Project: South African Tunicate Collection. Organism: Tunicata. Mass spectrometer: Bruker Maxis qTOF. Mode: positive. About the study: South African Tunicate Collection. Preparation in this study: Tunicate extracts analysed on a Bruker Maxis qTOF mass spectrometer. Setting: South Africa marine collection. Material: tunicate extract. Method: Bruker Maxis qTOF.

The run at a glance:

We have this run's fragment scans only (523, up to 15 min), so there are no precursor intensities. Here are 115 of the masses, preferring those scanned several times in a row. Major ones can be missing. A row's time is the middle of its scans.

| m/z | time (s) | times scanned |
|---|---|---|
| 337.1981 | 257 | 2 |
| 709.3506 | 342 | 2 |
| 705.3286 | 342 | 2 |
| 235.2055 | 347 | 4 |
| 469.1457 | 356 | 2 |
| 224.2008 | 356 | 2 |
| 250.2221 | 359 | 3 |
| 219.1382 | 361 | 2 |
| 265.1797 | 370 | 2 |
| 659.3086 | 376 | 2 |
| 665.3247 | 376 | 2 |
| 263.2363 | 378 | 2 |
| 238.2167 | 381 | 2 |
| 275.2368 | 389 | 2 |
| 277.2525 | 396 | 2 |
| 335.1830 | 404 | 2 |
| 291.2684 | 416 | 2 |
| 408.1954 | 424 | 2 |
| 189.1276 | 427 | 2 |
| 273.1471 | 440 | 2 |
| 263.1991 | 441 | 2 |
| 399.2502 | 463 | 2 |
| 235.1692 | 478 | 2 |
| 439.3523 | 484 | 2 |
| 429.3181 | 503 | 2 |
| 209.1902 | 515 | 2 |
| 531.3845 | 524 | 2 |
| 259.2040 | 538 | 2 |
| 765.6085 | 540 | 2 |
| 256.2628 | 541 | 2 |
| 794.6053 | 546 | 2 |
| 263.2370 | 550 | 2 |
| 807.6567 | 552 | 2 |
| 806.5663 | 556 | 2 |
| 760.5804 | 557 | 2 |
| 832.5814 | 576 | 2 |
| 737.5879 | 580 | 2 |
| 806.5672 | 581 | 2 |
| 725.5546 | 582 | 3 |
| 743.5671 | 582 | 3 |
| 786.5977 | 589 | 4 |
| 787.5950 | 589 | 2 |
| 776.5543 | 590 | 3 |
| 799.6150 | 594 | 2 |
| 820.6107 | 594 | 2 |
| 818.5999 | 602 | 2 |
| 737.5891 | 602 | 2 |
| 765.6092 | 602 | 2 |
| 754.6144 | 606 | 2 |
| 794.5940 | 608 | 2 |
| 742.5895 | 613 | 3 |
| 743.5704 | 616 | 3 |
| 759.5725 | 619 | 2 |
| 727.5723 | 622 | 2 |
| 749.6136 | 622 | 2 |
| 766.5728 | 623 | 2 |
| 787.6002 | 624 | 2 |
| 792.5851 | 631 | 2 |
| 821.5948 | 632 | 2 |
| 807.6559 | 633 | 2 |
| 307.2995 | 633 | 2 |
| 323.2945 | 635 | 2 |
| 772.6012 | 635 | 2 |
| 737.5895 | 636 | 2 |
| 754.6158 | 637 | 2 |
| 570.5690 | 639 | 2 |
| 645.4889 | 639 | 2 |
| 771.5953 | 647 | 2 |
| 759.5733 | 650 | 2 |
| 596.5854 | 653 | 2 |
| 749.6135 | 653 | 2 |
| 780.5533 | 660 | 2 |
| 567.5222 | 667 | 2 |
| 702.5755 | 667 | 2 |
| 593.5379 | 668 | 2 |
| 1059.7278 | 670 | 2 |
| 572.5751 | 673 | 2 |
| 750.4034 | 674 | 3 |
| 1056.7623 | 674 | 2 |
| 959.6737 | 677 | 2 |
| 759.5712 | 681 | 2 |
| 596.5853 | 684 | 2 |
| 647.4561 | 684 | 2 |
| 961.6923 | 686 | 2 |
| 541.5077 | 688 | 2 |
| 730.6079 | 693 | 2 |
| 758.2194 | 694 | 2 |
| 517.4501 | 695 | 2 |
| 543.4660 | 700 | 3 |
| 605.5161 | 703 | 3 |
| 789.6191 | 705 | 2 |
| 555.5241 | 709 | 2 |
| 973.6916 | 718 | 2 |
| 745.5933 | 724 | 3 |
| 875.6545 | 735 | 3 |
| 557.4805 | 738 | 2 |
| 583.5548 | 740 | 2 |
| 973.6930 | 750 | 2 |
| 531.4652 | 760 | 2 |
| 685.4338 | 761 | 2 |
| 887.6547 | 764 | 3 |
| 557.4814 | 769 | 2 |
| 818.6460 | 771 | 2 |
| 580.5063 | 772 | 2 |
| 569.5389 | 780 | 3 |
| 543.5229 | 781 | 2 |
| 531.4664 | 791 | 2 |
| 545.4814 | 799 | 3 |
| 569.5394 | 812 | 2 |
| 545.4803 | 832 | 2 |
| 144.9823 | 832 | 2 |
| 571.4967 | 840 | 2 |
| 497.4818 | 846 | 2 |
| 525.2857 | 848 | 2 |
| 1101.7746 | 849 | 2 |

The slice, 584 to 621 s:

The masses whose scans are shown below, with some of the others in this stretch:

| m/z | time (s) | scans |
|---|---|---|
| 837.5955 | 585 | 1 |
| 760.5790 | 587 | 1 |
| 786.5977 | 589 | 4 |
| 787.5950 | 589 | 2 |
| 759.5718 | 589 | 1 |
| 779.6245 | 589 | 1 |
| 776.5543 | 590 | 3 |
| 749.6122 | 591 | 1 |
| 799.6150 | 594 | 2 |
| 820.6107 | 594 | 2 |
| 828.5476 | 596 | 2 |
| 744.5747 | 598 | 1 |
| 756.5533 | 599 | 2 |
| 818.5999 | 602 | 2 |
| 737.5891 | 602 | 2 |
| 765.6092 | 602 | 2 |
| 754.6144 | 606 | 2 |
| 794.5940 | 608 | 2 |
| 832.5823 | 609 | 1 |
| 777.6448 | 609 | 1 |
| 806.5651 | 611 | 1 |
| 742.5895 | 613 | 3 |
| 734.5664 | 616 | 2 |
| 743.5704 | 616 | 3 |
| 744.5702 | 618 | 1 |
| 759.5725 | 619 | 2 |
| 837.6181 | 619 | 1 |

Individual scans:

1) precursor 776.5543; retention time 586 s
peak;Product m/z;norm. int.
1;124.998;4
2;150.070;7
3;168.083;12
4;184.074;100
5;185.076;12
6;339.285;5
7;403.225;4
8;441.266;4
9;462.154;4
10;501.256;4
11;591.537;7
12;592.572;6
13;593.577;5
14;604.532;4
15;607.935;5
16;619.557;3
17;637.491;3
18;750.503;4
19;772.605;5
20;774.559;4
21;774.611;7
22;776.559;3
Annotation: Ion formula probably C45H79NO7P+. Estimated probability 0.87. Likely class: Glycerophospholipids. A better scan would help confirm this.
Assigned peaks: 184.074 C5H15NO4P+; 591.537 C38H71O4+ loss of C7H8NO3P; 776.559 precursor

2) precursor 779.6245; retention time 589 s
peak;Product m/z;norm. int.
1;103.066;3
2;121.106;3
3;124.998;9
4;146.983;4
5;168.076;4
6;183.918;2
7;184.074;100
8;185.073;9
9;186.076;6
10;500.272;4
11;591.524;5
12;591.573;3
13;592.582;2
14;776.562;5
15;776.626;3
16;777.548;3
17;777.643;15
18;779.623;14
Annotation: A weak lead: PC 34:0, C42H84NO8P, [M+NH4]+. A better scan would help confirm this. Estimated probability 0.61.
Assigned peaks: 124.998 C4HN2O3+; 184.074 C5H15NO4P+; 779.623 precursor

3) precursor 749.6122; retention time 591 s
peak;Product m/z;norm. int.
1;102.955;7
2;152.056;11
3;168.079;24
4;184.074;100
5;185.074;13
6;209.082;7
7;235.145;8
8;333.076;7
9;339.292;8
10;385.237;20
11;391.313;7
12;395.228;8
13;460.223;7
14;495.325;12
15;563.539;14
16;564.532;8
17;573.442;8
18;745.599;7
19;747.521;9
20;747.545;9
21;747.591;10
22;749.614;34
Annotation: A weak lead: PC O-33:1, C41H82NO7P, [M+NH4]+. A better scan would help confirm this. Estimated probability 0.69.
Assigned peaks: 168.079 C5H15NO3P+; 184.074 C5H15NO4P+; 209.082 C11H13O4+; 563.539 C37H71O3+; 564.532 C36H70NO3+; 749.614 precursor

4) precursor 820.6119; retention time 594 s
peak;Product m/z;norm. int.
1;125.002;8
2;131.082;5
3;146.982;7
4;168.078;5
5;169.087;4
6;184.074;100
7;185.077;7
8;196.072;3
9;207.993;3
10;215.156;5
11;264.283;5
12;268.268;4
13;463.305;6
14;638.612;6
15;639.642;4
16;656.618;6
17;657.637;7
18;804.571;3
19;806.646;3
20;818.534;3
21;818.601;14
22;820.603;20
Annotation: A weak lead: PC O-40:7, C48H84NO7P, [M+H]+. What was isolated is the M+2 isotope of that ion. Estimated probability 0.52.

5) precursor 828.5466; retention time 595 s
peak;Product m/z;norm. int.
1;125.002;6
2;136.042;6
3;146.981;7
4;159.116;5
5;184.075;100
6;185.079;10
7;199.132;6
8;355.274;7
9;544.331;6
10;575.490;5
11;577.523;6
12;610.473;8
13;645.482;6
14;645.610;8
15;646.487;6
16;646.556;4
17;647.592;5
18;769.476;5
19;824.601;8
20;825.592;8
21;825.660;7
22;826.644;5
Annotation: Likely the lipid PC 40:9 (C48H78NO8P, [M+H]+). A better scan would help confirm this. Estimated probability 0.73.
Assigned peaks: 199.132 C11H19O3+; 646.487 C42H64NO4+ loss of C6H15O4P; 769.476 C45H70O8P+ loss of C3H9N

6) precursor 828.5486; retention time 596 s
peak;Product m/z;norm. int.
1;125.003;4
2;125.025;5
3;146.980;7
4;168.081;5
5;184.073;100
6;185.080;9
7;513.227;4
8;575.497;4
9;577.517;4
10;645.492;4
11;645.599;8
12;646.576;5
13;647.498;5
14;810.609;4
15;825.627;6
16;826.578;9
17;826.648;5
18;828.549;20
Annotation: Likely the lipid PC 40:9 (C48H78NO8P, [M+H]+). Estimated probability 0.76.
Assigned peaks: 125.025 C6H5O3+; 168.081 C12H10N+; 184.073 C5H15NO4P+; 577.517 C37H69O4+; 645.492 C43H65O4+ loss of C5H14NO4P; 645.599 C46H77O+ loss of C2H2NO7P; 828.549 precursor

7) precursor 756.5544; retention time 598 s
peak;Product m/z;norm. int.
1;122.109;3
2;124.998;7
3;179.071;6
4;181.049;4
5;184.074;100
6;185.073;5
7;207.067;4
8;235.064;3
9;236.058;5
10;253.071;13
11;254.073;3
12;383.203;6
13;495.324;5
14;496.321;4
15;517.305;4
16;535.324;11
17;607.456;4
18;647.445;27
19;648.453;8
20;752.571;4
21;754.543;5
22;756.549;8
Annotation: PC 34:3, C42H78NO8P, [M+H]+; phosphatidylcholine by its class-specific fragments.
Assigned peaks: 179.071 C10H11O3+; 181.049 C9H9O4+; 184.074 C5H15NO4P+; 236.058 C11H10NO5+; 495.324 C28H48O5P+; 756.549 precursor

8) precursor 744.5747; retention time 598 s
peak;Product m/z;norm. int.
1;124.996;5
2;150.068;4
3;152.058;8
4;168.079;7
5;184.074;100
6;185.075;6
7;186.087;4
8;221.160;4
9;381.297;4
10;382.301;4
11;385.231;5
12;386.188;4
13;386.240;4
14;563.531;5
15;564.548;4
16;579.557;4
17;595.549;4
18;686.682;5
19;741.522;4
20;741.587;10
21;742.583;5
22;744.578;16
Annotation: A weak lead: SM 36:3;O3, C41H79N2O7P, [M+H]+. What was isolated is the M+1 isotope of that ion. Estimated probability 0.60.

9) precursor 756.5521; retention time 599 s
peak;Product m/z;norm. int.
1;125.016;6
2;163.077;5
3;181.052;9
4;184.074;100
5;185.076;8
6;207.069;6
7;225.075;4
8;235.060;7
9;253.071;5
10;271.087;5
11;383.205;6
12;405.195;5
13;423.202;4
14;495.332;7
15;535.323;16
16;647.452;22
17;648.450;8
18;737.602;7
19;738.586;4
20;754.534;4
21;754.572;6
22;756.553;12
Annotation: Likely formula C42H78NO8P ([M+H]+, ion C42H79NO8P+). Estimated probability 0.95. Likely class: Glycerophospholipids.
Assigned peaks: 184.074 C5H15NO4P+; 756.553 precursor

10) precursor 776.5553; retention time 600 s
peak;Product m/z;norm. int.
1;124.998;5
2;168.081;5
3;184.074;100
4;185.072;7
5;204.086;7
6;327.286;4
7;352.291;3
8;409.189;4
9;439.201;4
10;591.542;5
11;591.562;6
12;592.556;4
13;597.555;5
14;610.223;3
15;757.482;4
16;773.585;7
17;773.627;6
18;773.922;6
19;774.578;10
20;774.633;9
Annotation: Appears at about the same time as scan 3, and together they fit one molecule, C41H82NO7P, as [M+NH4]+ there and [M+2Na-H]+ here. Without that clue: The ion is best explained as C45H79NO7P+.
Assigned peaks: 168.081 C12H10N+; 184.074 C5H15NO4P+

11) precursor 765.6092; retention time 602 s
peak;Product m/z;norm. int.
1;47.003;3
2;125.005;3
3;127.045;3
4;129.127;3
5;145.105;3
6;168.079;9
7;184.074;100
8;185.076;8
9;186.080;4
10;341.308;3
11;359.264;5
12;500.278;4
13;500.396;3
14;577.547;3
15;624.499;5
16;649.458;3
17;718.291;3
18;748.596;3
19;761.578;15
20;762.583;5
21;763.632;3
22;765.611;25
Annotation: A weak lead: PC 33:0, C41H82NO8P, [M+NH4]+. Estimated probability 0.65.
Assigned peaks: 168.079 C5H15NO3P+; 184.074 C5H15NO4P+; 624.499 C33H71NO7P+ loss of C8H15NO; 765.611 precursor

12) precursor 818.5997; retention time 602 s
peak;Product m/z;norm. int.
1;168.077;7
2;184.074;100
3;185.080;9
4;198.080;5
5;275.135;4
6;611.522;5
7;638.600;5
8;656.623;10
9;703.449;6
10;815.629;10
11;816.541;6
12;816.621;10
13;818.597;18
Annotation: A weak lead: PC O-40:7, C48H84NO7P, [M+H]+. A better scan would help confirm this. Estimated probability 0.58.
Assigned peaks: 184.074 C5H15NO4P+

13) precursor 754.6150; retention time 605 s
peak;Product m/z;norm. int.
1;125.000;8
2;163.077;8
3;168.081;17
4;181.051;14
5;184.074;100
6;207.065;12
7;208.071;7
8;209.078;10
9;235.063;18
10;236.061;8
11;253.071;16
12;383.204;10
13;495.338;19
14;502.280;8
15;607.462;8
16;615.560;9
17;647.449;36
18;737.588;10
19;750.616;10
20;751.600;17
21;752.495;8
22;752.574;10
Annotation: Ion formula probably C44H85NO6P+. A better scan would help confirm this.

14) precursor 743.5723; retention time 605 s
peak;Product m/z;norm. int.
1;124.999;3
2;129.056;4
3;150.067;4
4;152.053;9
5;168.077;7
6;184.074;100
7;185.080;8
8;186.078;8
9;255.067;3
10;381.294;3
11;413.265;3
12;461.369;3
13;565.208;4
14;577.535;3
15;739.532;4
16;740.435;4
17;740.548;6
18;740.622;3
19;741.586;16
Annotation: A weak lead: SM 36:3;O3, C41H79N2O7P, [M+H]+. A better scan would help confirm this. Estimated probability 0.59.
Assigned peaks: 168.077 C5H15NO3P+; 184.074 C5H15NO4P+

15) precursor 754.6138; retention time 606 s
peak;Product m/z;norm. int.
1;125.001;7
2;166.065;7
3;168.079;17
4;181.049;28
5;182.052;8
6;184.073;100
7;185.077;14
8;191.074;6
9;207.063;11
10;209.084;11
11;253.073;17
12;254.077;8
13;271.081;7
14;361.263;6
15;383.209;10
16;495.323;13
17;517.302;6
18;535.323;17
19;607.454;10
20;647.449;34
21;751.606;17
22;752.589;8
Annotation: Ion formula probably C44H85NO6P+.

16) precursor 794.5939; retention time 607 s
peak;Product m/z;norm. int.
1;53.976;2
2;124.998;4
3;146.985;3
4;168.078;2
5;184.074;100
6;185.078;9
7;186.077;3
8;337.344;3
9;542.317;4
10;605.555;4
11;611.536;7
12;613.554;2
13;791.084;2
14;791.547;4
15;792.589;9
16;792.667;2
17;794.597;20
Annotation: A weak lead: PC O-38:6, C46H82NO7P, [M+H]+. What was isolated is the M+2 isotope of that ion. Estimated probability 0.61.

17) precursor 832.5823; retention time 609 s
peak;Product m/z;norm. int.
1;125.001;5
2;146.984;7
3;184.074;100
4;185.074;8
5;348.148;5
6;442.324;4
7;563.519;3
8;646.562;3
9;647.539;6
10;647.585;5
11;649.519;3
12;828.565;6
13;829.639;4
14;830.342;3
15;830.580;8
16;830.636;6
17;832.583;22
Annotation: Likely formula C48H82NO8P ([M+H]+, ion C48H83NO8P+). Estimated probability 0.94. Likely class: Glycerophospholipids.
Assigned peaks: 125.001 C2H6O4P+; 146.984 C4H4O4P+; 184.074 C5H15NO4P+; 832.583 precursor

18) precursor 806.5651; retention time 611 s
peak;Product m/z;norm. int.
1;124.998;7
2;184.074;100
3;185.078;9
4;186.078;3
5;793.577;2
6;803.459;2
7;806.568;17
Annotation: PC 38:6, C46H80NO8P, [M+H]+; phosphatidylcholine by its class-specific fragments.
Assigned peaks: 184.074 C5H15NO4P+; 806.568 precursor

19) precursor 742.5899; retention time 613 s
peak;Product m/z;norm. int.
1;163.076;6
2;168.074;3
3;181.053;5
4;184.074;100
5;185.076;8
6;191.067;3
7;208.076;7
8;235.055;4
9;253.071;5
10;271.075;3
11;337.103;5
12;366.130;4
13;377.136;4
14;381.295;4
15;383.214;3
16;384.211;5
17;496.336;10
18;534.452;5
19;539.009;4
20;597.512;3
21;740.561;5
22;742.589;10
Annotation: Ion formula probably C42H82N2O6P+. What was isolated is the M+1 isotope of that ion. Estimated probability 0.50.

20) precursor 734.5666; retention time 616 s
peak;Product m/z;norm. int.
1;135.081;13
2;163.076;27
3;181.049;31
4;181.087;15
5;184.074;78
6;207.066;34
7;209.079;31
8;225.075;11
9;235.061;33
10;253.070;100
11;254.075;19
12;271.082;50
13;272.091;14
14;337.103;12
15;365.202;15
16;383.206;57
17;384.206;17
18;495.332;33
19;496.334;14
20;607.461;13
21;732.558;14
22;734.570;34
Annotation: Lipid: PC 32:0 (C40H80NO8P, [M+H]+). Sum composition; the individual chains are not resolved.
Assigned peaks: 135.081 C9H11O+; 163.076 C10H11O2+; 181.049 C9H9O4+; 181.087 C10H13O3+; 184.074 C5H15NO4P+; 207.066 C11H11O4+; 225.075 C11H13O5+; 235.061 C12H11O5+; 734.570 precursor

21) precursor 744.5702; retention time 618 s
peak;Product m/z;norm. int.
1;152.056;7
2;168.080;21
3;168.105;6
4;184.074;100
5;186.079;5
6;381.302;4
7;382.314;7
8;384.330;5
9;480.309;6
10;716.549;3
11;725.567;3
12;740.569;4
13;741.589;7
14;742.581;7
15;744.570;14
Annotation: A weak lead: SM 36:3;O3, C41H79N2O7P, [M+H]+. What was isolated is the M+1 isotope of that ion. Estimated probability 0.66.

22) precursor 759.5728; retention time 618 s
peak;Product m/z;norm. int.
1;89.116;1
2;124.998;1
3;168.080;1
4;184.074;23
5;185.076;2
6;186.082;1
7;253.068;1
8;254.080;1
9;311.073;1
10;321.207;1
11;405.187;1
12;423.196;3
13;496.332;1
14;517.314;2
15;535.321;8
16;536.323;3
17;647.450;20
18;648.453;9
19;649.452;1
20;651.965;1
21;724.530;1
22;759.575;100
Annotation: A weak lead: PC 34:2, C42H80NO8P, [M+H]+. What was isolated is the M+1 isotope of that ion. Estimated probability 0.51.

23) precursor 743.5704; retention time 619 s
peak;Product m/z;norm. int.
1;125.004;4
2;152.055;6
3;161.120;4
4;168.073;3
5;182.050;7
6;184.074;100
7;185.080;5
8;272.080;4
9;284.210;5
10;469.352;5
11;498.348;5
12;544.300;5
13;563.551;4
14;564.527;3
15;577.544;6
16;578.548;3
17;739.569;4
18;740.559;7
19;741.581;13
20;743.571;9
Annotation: A weak lead: SM 36:3;O3, C41H79N2O7P, [M+H]+. A better scan would help confirm this. Estimated probability 0.68.
Assigned peaks: 184.074 C5H15NO4P+; 743.571 precursor

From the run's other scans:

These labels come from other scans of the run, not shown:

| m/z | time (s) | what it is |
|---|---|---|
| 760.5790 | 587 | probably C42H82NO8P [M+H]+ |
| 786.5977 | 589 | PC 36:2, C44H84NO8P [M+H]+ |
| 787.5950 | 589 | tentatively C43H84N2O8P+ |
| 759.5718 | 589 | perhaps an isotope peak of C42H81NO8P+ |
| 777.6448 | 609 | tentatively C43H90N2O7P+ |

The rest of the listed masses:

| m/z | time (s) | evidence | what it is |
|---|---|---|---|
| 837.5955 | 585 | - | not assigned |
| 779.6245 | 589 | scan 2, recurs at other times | tentatively PC 34:0, C42H84NO8P [M+NH4]+ (perhaps background, or a peak's tail) |
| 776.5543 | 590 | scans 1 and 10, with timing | tentatively C45H79NO7P+, though it may just be [M+2Na-H]+ of the molecule that gives 749.6122 (tentatively PC O-33:1) |
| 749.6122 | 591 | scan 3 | tentatively PC O-33:1, C41H82NO7P [M+NH4]+ |
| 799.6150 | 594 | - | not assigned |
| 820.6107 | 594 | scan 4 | perhaps an isotope peak of C48H85NO7P+ |
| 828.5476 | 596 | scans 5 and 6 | likely PC 40:9, C48H78NO8P [M+H]+ |
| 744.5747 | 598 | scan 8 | perhaps an isotope peak of C41H80N2O7P+ |
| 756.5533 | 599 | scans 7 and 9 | PC 34:3, C42H78NO8P [M+H]+ |
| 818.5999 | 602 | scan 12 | tentatively PC O-40:7, C48H84NO7P [M+H]+ |
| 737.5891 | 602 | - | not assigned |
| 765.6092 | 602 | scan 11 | tentatively PC 33:0, C41H82NO8P [M+NH4]+ |
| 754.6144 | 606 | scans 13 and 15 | tentatively C44H85NO6P+ |
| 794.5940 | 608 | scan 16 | perhaps an isotope peak of C46H83NO7P+ |
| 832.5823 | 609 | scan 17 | probably C48H82NO8P [M+H]+ |
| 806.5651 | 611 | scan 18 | PC 38:6, C46H80NO8P [M+H]+ |
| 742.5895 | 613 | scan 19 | perhaps an isotope peak of C42H82N2O6P+ |
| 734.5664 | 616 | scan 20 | PC 32:0, C40H80NO8P [M+H]+ |
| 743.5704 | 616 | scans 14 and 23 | tentatively SM 36:3;O3, C41H79N2O7P [M+H]+ |
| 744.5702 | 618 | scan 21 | perhaps an isotope peak of C41H80N2O7P+ |
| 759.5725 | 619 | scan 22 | perhaps an isotope peak of C42H81NO8P+ |
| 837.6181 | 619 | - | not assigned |